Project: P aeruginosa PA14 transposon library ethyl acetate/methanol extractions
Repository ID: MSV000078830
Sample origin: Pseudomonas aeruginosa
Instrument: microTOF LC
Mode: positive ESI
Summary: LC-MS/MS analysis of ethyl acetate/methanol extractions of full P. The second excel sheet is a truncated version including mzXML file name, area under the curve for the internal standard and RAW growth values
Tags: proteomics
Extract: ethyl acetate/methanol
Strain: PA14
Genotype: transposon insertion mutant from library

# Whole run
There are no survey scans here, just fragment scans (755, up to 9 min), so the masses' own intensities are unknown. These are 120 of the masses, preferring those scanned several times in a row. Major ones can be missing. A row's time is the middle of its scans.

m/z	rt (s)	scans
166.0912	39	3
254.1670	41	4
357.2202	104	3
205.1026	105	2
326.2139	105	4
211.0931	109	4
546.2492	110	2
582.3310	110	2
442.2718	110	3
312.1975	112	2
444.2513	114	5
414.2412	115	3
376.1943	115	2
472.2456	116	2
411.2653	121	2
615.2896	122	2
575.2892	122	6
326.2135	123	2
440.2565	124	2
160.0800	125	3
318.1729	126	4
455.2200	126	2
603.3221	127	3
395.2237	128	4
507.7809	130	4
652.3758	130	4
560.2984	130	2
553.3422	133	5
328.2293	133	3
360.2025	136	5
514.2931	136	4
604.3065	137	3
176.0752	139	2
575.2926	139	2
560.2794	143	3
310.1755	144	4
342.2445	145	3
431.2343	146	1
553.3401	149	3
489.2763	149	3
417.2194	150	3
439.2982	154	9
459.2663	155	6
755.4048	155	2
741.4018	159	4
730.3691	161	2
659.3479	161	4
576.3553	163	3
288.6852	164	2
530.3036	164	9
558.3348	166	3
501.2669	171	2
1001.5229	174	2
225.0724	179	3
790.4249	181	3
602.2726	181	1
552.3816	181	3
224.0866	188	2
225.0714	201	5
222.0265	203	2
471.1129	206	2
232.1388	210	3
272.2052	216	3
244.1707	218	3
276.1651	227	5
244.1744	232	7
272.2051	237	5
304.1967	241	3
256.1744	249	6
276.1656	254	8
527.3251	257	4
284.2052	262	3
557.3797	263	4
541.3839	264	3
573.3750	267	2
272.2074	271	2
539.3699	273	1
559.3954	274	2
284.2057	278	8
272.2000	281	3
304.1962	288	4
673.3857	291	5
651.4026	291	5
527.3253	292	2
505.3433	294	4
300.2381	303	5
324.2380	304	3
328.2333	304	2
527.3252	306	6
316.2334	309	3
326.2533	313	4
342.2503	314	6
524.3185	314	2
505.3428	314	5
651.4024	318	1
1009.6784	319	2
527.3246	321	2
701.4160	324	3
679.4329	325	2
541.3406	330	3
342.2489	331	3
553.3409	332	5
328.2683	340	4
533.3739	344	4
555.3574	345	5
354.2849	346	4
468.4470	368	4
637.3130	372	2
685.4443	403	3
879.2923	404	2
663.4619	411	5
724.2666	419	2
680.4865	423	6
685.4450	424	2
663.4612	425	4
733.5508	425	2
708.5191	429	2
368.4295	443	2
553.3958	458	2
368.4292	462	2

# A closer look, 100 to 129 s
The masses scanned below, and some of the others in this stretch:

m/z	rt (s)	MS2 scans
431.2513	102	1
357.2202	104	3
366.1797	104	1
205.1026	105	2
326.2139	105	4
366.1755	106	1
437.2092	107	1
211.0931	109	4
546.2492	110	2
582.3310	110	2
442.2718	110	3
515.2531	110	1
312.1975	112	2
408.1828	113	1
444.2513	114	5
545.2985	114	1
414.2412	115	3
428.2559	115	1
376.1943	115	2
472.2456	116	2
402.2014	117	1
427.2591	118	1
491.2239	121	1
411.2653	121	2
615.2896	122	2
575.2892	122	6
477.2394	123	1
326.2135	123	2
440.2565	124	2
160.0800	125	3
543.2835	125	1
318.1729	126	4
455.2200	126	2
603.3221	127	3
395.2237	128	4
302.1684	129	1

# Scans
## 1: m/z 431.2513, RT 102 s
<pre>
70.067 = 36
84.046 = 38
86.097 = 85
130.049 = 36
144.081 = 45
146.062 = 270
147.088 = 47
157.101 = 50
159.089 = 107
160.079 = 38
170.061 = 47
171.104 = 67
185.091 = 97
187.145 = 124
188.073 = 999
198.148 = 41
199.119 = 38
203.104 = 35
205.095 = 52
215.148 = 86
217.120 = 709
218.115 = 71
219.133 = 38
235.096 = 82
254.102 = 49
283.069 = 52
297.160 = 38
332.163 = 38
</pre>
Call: Composition C19H35N4O7+; not identified further. A better scan would help confirm this.

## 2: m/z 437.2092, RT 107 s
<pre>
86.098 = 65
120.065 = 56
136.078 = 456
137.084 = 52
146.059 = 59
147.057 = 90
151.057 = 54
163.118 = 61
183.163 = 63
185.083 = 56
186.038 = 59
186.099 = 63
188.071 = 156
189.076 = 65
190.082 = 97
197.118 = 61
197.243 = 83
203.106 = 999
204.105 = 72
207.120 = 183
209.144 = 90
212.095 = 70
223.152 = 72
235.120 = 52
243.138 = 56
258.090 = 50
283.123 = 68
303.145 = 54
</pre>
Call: Ion C20H29N4O7+, likely [M+H]+ of C20H28N4O7; structure open. A better scan would help confirm this.
Peak formulas, by exact mass: 283.123 = C8H19N4O7+; 258.090 = C18H12NO+; 243.138 = C16H19O2+; 203.106 = C13H15O2+; 197.118 = C11H17O3+; 190.082 = C6H12N3O4+; 188.071 = C11H10NO2+; 163.118 = C5H15N4O2+; 146.059 = C9H8NO+; 120.065 = C4H10NO3+; 86.098 = C5H12N+
Candidates for C20H28N4O7 [M+H]+, with the chance of each: CC(NC(=O)C(N)Cc1ccc(O)cc1)C(=O)N1CCCC1C(=O)NC(CO)C(=O)O (in silico) (0.07); CC(N)C(=O)NC(Cc1ccc(O)cc1)C(=O)N1CCCC1C(=O)NC(CO)C(=O)O (in silico) (0.05); none of these (0.88)

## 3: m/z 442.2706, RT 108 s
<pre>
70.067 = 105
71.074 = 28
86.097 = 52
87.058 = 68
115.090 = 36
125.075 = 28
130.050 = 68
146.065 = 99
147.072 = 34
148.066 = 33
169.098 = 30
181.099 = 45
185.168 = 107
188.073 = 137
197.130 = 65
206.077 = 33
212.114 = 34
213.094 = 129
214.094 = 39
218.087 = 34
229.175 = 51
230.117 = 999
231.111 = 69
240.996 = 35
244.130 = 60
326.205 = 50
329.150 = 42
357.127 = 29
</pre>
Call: Ion C20H36N5O6+, likely [M+H]+ of C20H35N5O6; structure open.
Peak formulas, by exact mass: 244.130 = C10H18N3O4+; 230.117 = C14H16NO2+; 197.130 = C10H17N2O2+; 188.073 = C11H10NO2+; 181.099 = C9H13N2O2+; 130.050 = C5H8NO3+; 86.097 = C5H12N+
Candidates for C20H35N5O6 [M+H]+, with the chance of each: CCC(C)C(N)C(=O)NC(C(=O)N1CCCC1C(=O)NC(CC(N)=O)C(=O)O)C(C)C (in silico) (0.06); CC(C)CC(N)C(=O)NC(C(=O)N1CCCC1C(=O)NC(CC(N)=O)C(=O)O)C(C)C (in silico) (0.04); none of these (0.90)

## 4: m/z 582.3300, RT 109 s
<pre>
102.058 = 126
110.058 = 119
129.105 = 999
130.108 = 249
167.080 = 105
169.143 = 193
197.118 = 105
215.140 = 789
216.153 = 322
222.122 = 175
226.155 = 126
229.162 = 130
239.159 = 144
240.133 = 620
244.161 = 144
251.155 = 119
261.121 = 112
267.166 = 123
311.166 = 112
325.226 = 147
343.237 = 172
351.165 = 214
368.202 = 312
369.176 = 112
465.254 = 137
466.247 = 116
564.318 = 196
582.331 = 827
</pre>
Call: Ion C26H44N7O8+, likely [M+H]+ of C26H43N7O8; structure open. Likely class: Polypeptides. A better scan would help confirm this.
Peak formulas, by exact mass: 582.331 = precursor; 564.318 = C26H42N7O7+; 267.166 = C9H23N4O5+; 251.155 = C17H19N2+; 240.133 = C11H18N3O3+; 226.155 = C11H20N3O2+; 215.140 = C10H19N2O3+; 197.118 = C11H17O3+; 169.143 = C8H17N4+
Candidates for C26H43N7O8 [M+H]+, with the chance of each: CC(C)C(NC(=O)C1CCCN1C(=O)C(CCCCN)NC(=O)C(CCC(N)=O)NC(=O)C1CCC(=O)N1)C(=O)O (in silico) (0.15); none of these (0.85)

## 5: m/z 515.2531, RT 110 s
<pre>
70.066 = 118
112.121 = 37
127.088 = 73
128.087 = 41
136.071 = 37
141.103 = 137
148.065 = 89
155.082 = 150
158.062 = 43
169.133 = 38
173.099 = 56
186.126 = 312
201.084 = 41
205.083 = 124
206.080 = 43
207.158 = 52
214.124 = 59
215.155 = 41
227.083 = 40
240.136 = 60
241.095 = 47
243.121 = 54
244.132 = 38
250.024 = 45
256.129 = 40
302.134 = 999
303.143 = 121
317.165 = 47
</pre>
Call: Ion C21H35N6O9+, likely [M+H]+ of C21H34N6O9; structure open. A better scan would help confirm this.
Peak formulas, by exact mass: 317.165 = C9H25N4O8+; 302.134 = C12H20N3O6+; 215.155 = C14H19N2+; 214.124 = C14H16NO+; 186.126 = C13H16N+; 155.082 = C7H11N2O2+; 141.103 = C7H13N2O+; 127.088 = C6H11N2O+; 70.066 = C4H8N+
Candidates for C21H34N6O9 [M+H]+, with the chance of each: CC(C)C(NC(=O)C(N)CC(N)=O)C(=O)N1CCCC1C(=O)NCC(=O)NC(CCC(=O)O)C(=O)O (in silico) (0.13); none of these (0.87)

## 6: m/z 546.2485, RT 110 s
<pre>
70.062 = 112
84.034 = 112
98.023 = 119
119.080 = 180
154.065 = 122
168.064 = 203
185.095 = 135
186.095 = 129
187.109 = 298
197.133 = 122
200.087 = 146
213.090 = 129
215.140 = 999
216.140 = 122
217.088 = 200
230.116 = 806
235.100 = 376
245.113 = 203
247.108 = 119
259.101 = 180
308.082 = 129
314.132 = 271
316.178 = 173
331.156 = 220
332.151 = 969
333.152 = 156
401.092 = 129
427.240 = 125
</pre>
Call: Ion C22H36N5O11+, likely [M+H]+ of C22H35N5O11; structure open. Likely class: Polypeptides. A better scan would help confirm this.
Peak formulas, by exact mass: 401.092 = C14H17N4O10+; 308.082 = C8H14N5O8+; 247.108 = C13H15N2O3+; 245.113 = C10H17N2O5+; 235.100 = C14H11N4+; 216.140 = C14H18NO+; 215.140 = C10H19N2O3+; 213.090 = C14H13O2+; 200.087 = C4H14N3O6+; 197.133 = C15H17+; 187.109 = C8H15N2O3+; 185.095 = C13H13O+; 154.065 = C11H8N+; 119.080 = C4H11N2O2+; 98.023 = C4H4NO2+
Candidates for C22H35N5O11 [M+H]+, with the chance of each: CC(C)C(NC(=O)C(N)CC(=O)O)C(=O)N1CCCC1C(=O)NC(CO)C(=O)NC(CCC(=O)O)C(=O)O (in silico) (0.17); none of these (0.83)

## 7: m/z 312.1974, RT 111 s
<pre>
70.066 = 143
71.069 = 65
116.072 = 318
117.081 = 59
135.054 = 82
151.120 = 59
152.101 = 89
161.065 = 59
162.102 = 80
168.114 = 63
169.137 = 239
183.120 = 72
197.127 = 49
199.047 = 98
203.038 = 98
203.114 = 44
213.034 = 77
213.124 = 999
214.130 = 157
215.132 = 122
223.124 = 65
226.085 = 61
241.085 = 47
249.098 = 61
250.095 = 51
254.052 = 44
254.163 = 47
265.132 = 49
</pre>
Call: Tentative composition C20H26NO2+. A better scan would help confirm this. Much of the strong signal is not assigned to this ion.

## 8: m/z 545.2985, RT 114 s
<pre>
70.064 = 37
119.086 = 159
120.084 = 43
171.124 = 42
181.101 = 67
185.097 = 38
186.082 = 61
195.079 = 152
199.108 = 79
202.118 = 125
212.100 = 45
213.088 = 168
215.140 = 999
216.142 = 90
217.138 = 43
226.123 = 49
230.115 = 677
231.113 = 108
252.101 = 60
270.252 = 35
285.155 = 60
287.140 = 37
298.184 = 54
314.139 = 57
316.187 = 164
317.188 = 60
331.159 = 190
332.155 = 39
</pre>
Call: Ion C23H41N6O9+, likely [M+H]+ of C23H40N6O9; structure open. A better scan would help confirm this.
Peak formulas, by exact mass: 316.187 = C14H26N3O5+; 252.101 = C16H14NO2+; 231.113 = C13H15N2O2+; 226.123 = C15H16NO+; 215.140 = C10H19N2O3+; 202.118 = C8H16N3O3+; 199.108 = C9H15N2O3+; 195.079 = C14H11O+; 181.101 = C14H13+; 171.124 = C7H15N4O+; 119.086 = C9H11+
Candidates for C23H40N6O9 [M+H]+, with the chance of each: CC(C)C(NC(=O)C1CCCN1C(=O)C(NC(=O)C(CCC(N)=O)NC(=O)C(N)C(C)O)C(C)O)C(=O)O (in silico) (0.15); none of these (0.85)

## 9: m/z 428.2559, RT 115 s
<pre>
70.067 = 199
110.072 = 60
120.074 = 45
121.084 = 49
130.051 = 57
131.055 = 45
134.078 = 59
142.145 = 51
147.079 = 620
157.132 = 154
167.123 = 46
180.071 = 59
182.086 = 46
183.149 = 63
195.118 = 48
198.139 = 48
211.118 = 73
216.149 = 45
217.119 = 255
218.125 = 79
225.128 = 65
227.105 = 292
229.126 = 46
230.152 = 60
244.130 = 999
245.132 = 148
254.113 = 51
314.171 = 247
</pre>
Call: Ion C19H34N5O6+, likely [M+H]+ of C19H33N5O6; structure open. A better scan would help confirm this.
Peak formulas, by exact mass: 314.171 = C14H24N3O5+; 254.113 = C11H16N3O4+; 244.130 = C10H18N3O4+; 225.128 = C16H17O+; 217.119 = C9H17N2O4+; 216.149 = C13H18N3+; 195.118 = C15H15+; 183.149 = C10H19N2O+; 130.051 = C5H8NO3+; 110.072 = C5H8N3+
Candidates for C19H33N5O6 [M+H]+, with the chance of each: CCC(C)C(NC(=O)C(C)N)C(=O)N1CCCC1C(=O)NC(CCC(N)=O)C(=O)O (in silico) (0.09); CC(C)CC(NC(=O)C(C)N)C(=O)N1CCCC1C(=O)NC(CCC(N)=O)C(=O)O (in silico) (0.06); none of these (0.85)

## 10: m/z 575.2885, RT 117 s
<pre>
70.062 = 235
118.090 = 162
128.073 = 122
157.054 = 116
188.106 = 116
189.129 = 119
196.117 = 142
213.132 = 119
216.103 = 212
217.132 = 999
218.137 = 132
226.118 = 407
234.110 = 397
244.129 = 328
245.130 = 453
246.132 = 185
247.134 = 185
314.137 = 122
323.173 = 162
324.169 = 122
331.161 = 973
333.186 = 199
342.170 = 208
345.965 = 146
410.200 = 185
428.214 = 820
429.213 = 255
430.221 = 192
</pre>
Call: Tentatively NC(=O)CCC(NC(=O)C1CCCN1C(=O)C1CCCN1C(=O)C(N)Cc1ccccc1)C(=O)NC(CO)C(=O)O or a related isomer (C27H38N6O8, [M+H]+). A better scan would help confirm this.
Peak formulas, by exact mass: 247.134 = C15H19O3+; 244.129 = C10H18N3O4+; 226.118 = C10H16N3O3+; 217.132 = C13H17N2O+; 216.103 = C13H14NO2+; 189.129 = C13H17O+; 188.106 = C12H14NO+

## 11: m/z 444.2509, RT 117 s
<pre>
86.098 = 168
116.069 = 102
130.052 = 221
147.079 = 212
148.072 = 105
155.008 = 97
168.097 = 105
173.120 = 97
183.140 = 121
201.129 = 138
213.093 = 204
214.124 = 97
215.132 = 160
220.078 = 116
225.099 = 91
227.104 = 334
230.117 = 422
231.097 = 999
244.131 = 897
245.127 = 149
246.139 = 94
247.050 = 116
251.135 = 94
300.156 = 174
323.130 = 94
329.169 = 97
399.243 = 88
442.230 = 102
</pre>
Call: Ion C19H34N5O7+, likely [M+H]+ of C19H33N5O7; structure open. A better scan would help confirm this.
Peak formulas, by exact mass: 329.169 = C15H25N2O6+; 251.135 = C8H19N4O5+; 245.127 = C9H17N4O4+; 231.097 = C9H15N2O5+; 230.117 = C14H16NO2+; 220.078 = C15H10NO+; 214.124 = C14H16NO+; 213.093 = C14H13O2+; 201.129 = C14H17O+; 183.140 = C11H19O2+; 168.097 = C4H14N3O4+; 155.008 = C5H3N2O4+; 148.072 = C4H10N3O3+; 86.098 = C5H12N+
Candidates for C19H33N5O7 [M+H]+, with the chance of each: CC(C)C(NC(=O)C1CCCN1C(=O)C(NC(=O)C(N)CCC(N)=O)C(C)O)C(=O)O (in silico) (0.11); none of these (0.89)

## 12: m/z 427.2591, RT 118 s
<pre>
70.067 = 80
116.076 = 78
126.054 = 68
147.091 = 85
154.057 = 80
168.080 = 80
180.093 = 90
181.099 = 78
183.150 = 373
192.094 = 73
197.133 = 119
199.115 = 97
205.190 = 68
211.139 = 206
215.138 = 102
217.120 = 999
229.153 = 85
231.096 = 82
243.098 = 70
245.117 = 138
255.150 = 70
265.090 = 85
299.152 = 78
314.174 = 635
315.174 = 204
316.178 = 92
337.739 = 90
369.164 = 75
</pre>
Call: Ion C20H35N4O6+, likely [M+H]+ of C20H34N4O6; structure open. Likely class: Polypeptides. A better scan would help confirm this.
Peak formulas, by exact mass: 243.098 = C10H15N2O5+; 231.096 = C9H15N2O5+; 229.153 = C11H21N2O3+; 215.138 = C10H19N2O3+; 211.139 = C6H19N4O4+; 205.190 = C10H25N2O2+; 197.133 = C15H17+; 183.150 = C10H19N2O+; 181.099 = C9H13N2O2+; 168.080 = C12H10N+; 147.091 = C9H11N2+; 126.054 = C6H8NO2+
Candidates for C20H34N4O6 [M+H]+, with the chance of each: CCC(C)C(N)C(=O)N1CCCC1C(=O)N1CCCC1C(=O)NC(C(=O)O)C(C)O (in silico) (0.10); CC(C)CC(N)C(=O)N1CCCC1C(=O)N1CCCC1C(=O)NC(C(=O)O)C(C)O (in silico) (0.05); none of these (0.85)

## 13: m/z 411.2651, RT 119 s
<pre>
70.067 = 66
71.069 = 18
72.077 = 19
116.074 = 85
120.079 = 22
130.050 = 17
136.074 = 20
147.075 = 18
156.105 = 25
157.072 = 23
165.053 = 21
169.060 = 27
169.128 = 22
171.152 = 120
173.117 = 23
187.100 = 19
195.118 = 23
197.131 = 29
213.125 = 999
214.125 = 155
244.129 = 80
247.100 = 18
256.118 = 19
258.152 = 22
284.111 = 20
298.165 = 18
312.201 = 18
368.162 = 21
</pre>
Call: Likely CC(C)C(N)C(=O)NC(C(=O)N1CCCC1C(=O)N1CCCC1C(=O)O)C(C)C or a close isomer (C20H34N4O5, [M+H]+). Likely class: Polypeptides.
Peak formulas, by exact mass: 244.129 = C10H18N3O4+

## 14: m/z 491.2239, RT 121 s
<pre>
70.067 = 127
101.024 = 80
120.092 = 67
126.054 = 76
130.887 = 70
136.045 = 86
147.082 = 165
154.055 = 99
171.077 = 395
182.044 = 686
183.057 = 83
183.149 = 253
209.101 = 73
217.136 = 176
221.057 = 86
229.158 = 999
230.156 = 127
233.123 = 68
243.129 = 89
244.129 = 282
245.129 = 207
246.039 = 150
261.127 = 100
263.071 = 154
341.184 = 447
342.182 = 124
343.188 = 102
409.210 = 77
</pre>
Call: Ion C20H35N4O8S+, likely [M+H]+ of C20H34N4O8S; structure open. A better scan would help confirm this.
Peak formulas, by exact mass: 245.129 = C14H17N2O2+; 244.129 = C10H18N3O4+; 229.158 = C16H21O+; 217.136 = C10H21N2OS+; 183.149 = C10H19N2O+; 182.044 = C8H8NO4+; 171.077 = C7H11N2O3+; 154.055 = C4H12NO3S+; 147.082 = C10H11O+; 126.054 = C6H8NO2+; 101.024 = C4H5O3+

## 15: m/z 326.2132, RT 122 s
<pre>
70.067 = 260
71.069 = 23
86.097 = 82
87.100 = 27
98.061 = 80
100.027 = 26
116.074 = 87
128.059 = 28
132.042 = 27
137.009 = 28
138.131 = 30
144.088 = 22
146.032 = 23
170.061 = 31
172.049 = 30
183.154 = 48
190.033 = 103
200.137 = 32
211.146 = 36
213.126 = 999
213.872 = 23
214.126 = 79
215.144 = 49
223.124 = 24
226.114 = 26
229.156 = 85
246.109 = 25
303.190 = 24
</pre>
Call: Tentative composition C21H28NO2+. A better scan would help confirm this.
Peak formulas, by exact mass: 229.156 = C16H21O+; 215.144 = C15H19O+; 213.126 = C15H17O+; 98.061 = C5H8NO+; 86.097 = C5H12N+; 70.067 = C4H8N+

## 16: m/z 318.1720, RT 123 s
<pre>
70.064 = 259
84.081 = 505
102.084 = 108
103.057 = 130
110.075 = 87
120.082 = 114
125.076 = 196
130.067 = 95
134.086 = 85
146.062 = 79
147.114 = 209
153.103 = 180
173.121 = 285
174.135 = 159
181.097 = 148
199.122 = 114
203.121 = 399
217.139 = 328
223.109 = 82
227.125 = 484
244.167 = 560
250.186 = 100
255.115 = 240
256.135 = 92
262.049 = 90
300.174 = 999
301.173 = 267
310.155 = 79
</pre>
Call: Tentative composition C18H24NO4+. A better scan would help confirm this. Much of the strong signal is not assigned to this ion.

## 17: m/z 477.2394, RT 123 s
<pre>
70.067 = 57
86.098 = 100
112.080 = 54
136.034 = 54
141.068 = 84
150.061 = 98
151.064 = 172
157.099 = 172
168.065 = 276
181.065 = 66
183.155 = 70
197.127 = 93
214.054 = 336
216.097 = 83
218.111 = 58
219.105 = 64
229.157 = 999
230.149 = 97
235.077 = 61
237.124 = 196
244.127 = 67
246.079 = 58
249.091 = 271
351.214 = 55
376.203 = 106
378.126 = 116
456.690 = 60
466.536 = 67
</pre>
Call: Ion C20H37N4O7S+, likely [M+H]+ of C20H36N4O7S; structure open. A better scan would help confirm this.
Peak formulas, by exact mass: 246.079 = C10H16NO4S+; 244.127 = C10H18N3O4+; 237.124 = C12H17N2O3+; 230.149 = C10H20N3O3+; 219.105 = C10H19O3S+; 216.097 = C8H14N3O4+; 214.054 = C9H12NO3S+; 197.127 = C10H17N2O2+; 168.065 = C8H10NO3+; 86.098 = C5H12N+; 70.067 = C4H8N+
Candidates for C20H36N4O7S [M+H]+, with the chance of each: CCC(C)C(NC(=O)C1CCCN1C(=O)C(CCS(C)=O)NC(=O)C(N)C(C)O)C(=O)O (in silico) (0.07); CC(C)CC(NC(=O)C1CCCN1C(=O)C(CCS(C)=O)NC(=O)C(N)C(C)O)C(=O)O (in silico) (0.03); none of these (0.90)

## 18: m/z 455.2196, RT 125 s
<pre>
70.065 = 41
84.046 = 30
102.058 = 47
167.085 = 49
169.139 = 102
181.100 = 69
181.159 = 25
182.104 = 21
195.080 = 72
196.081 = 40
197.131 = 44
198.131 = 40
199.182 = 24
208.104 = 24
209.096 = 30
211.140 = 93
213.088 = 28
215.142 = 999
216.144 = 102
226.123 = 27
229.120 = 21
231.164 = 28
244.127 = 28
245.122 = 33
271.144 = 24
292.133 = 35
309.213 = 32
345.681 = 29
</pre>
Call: Ion C20H31N4O8+, likely [M+H]+ of C20H30N4O8; structure open. A better scan would help confirm this.
Peak formulas, by exact mass: 215.142 = C15H19O+; 211.140 = C6H19N4O4+; 196.081 = C6H14NO6+; 195.080 = C14H11O+; 181.100 = C14H13+; 167.085 = C13H11+; 70.065 = C4H8N+
Candidates for C20H30N4O8 [M+H]+, with the chance of each: CC(C)C(NC(=O)C1CCCN1C(=O)C(CCC(=O)O)NC(=O)C1CCC(=O)N1)C(=O)O (in silico) (0.11); none of these (0.89)

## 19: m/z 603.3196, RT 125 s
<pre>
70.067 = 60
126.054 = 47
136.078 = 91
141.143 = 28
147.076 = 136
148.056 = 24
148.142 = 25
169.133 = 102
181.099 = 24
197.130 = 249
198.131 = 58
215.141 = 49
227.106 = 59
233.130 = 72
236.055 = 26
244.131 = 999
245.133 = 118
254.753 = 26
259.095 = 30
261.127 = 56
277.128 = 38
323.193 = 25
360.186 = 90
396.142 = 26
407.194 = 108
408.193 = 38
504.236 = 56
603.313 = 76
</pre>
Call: Likely CC(C)C(N)C(=O)N1CCCC1C(=O)NC(Cc1ccc(O)cc1)C(=O)N1CCCC1C(=O)NC(CCC(N)=O)C(=O)O or a close isomer (C29H42N6O8, [M+H]+). Likely class: Polypeptides.
Peak formulas, by exact mass: 603.313 = precursor; 504.236 = C25H34N3O8+; 360.186 = C14H26N5O6+; 261.127 = C19H17O+; 197.130 = C10H17N2O2+; 169.133 = C9H17N2O+; 147.076 = C5H11N2O3+; 126.054 = C6H8NO2+

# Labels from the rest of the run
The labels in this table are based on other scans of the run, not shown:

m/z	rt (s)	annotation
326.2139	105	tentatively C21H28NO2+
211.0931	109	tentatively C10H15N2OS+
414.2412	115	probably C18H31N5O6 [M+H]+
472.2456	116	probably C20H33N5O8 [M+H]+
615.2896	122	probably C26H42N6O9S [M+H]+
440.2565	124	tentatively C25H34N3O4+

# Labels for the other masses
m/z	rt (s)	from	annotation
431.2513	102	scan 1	probably C19H35N4O7+
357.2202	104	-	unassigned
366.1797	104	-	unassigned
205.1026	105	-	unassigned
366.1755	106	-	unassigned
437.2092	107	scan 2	probably C20H28N4O7 [M+H]+
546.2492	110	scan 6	probably C22H35N5O11 [M+H]+
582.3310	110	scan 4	probably C26H43N7O8 [M+H]+
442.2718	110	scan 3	probably C20H35N5O6 [M+H]+
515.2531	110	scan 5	probably C21H34N6O9 [M+H]+
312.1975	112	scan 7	tentatively C20H26NO2+ (the spectrum may be mixed)
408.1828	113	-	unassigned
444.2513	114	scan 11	probably C19H33N5O7 [M+H]+
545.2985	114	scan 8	probably C23H40N6O9 [M+H]+
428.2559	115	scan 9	probably C19H33N5O6 [M+H]+
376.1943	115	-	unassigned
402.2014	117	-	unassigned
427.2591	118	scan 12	probably C20H34N4O6 [M+H]+
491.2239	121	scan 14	probably C20H34N4O8S [M+H]+
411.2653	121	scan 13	likely CC(C)C(N)C(=O)NC(C(=O)N1CCCC1C(=O)N1CCCC1C(=O)O)C(C)C or an isomer, C20H34N4O5 [M+H]+
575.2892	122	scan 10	tentatively NC(=O)CCC(NC(=O)C1CCCN1C(=O)C1CCCN1C(=O)C(N)Cc1ccccc1)C(=O)NC(CO)C(=O)O or an isomer, C27H38N6O8 [M+H]+
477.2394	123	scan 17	probably C20H36N4O7S [M+H]+
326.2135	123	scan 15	tentatively C21H28NO2+
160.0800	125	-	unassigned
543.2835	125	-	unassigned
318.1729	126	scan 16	tentatively C18H24NO4+ (the spectrum may be mixed)
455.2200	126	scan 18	probably C20H30N4O8 [M+H]+
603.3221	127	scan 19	likely CC(C)C(N)C(=O)N1CCCC1C(=O)NC(Cc1ccc(O)cc1)C(=O)N1CCCC1C(=O)NC(CCC(N)=O)C(=O)O or an isomer, C29H42N6O8 [M+H]+
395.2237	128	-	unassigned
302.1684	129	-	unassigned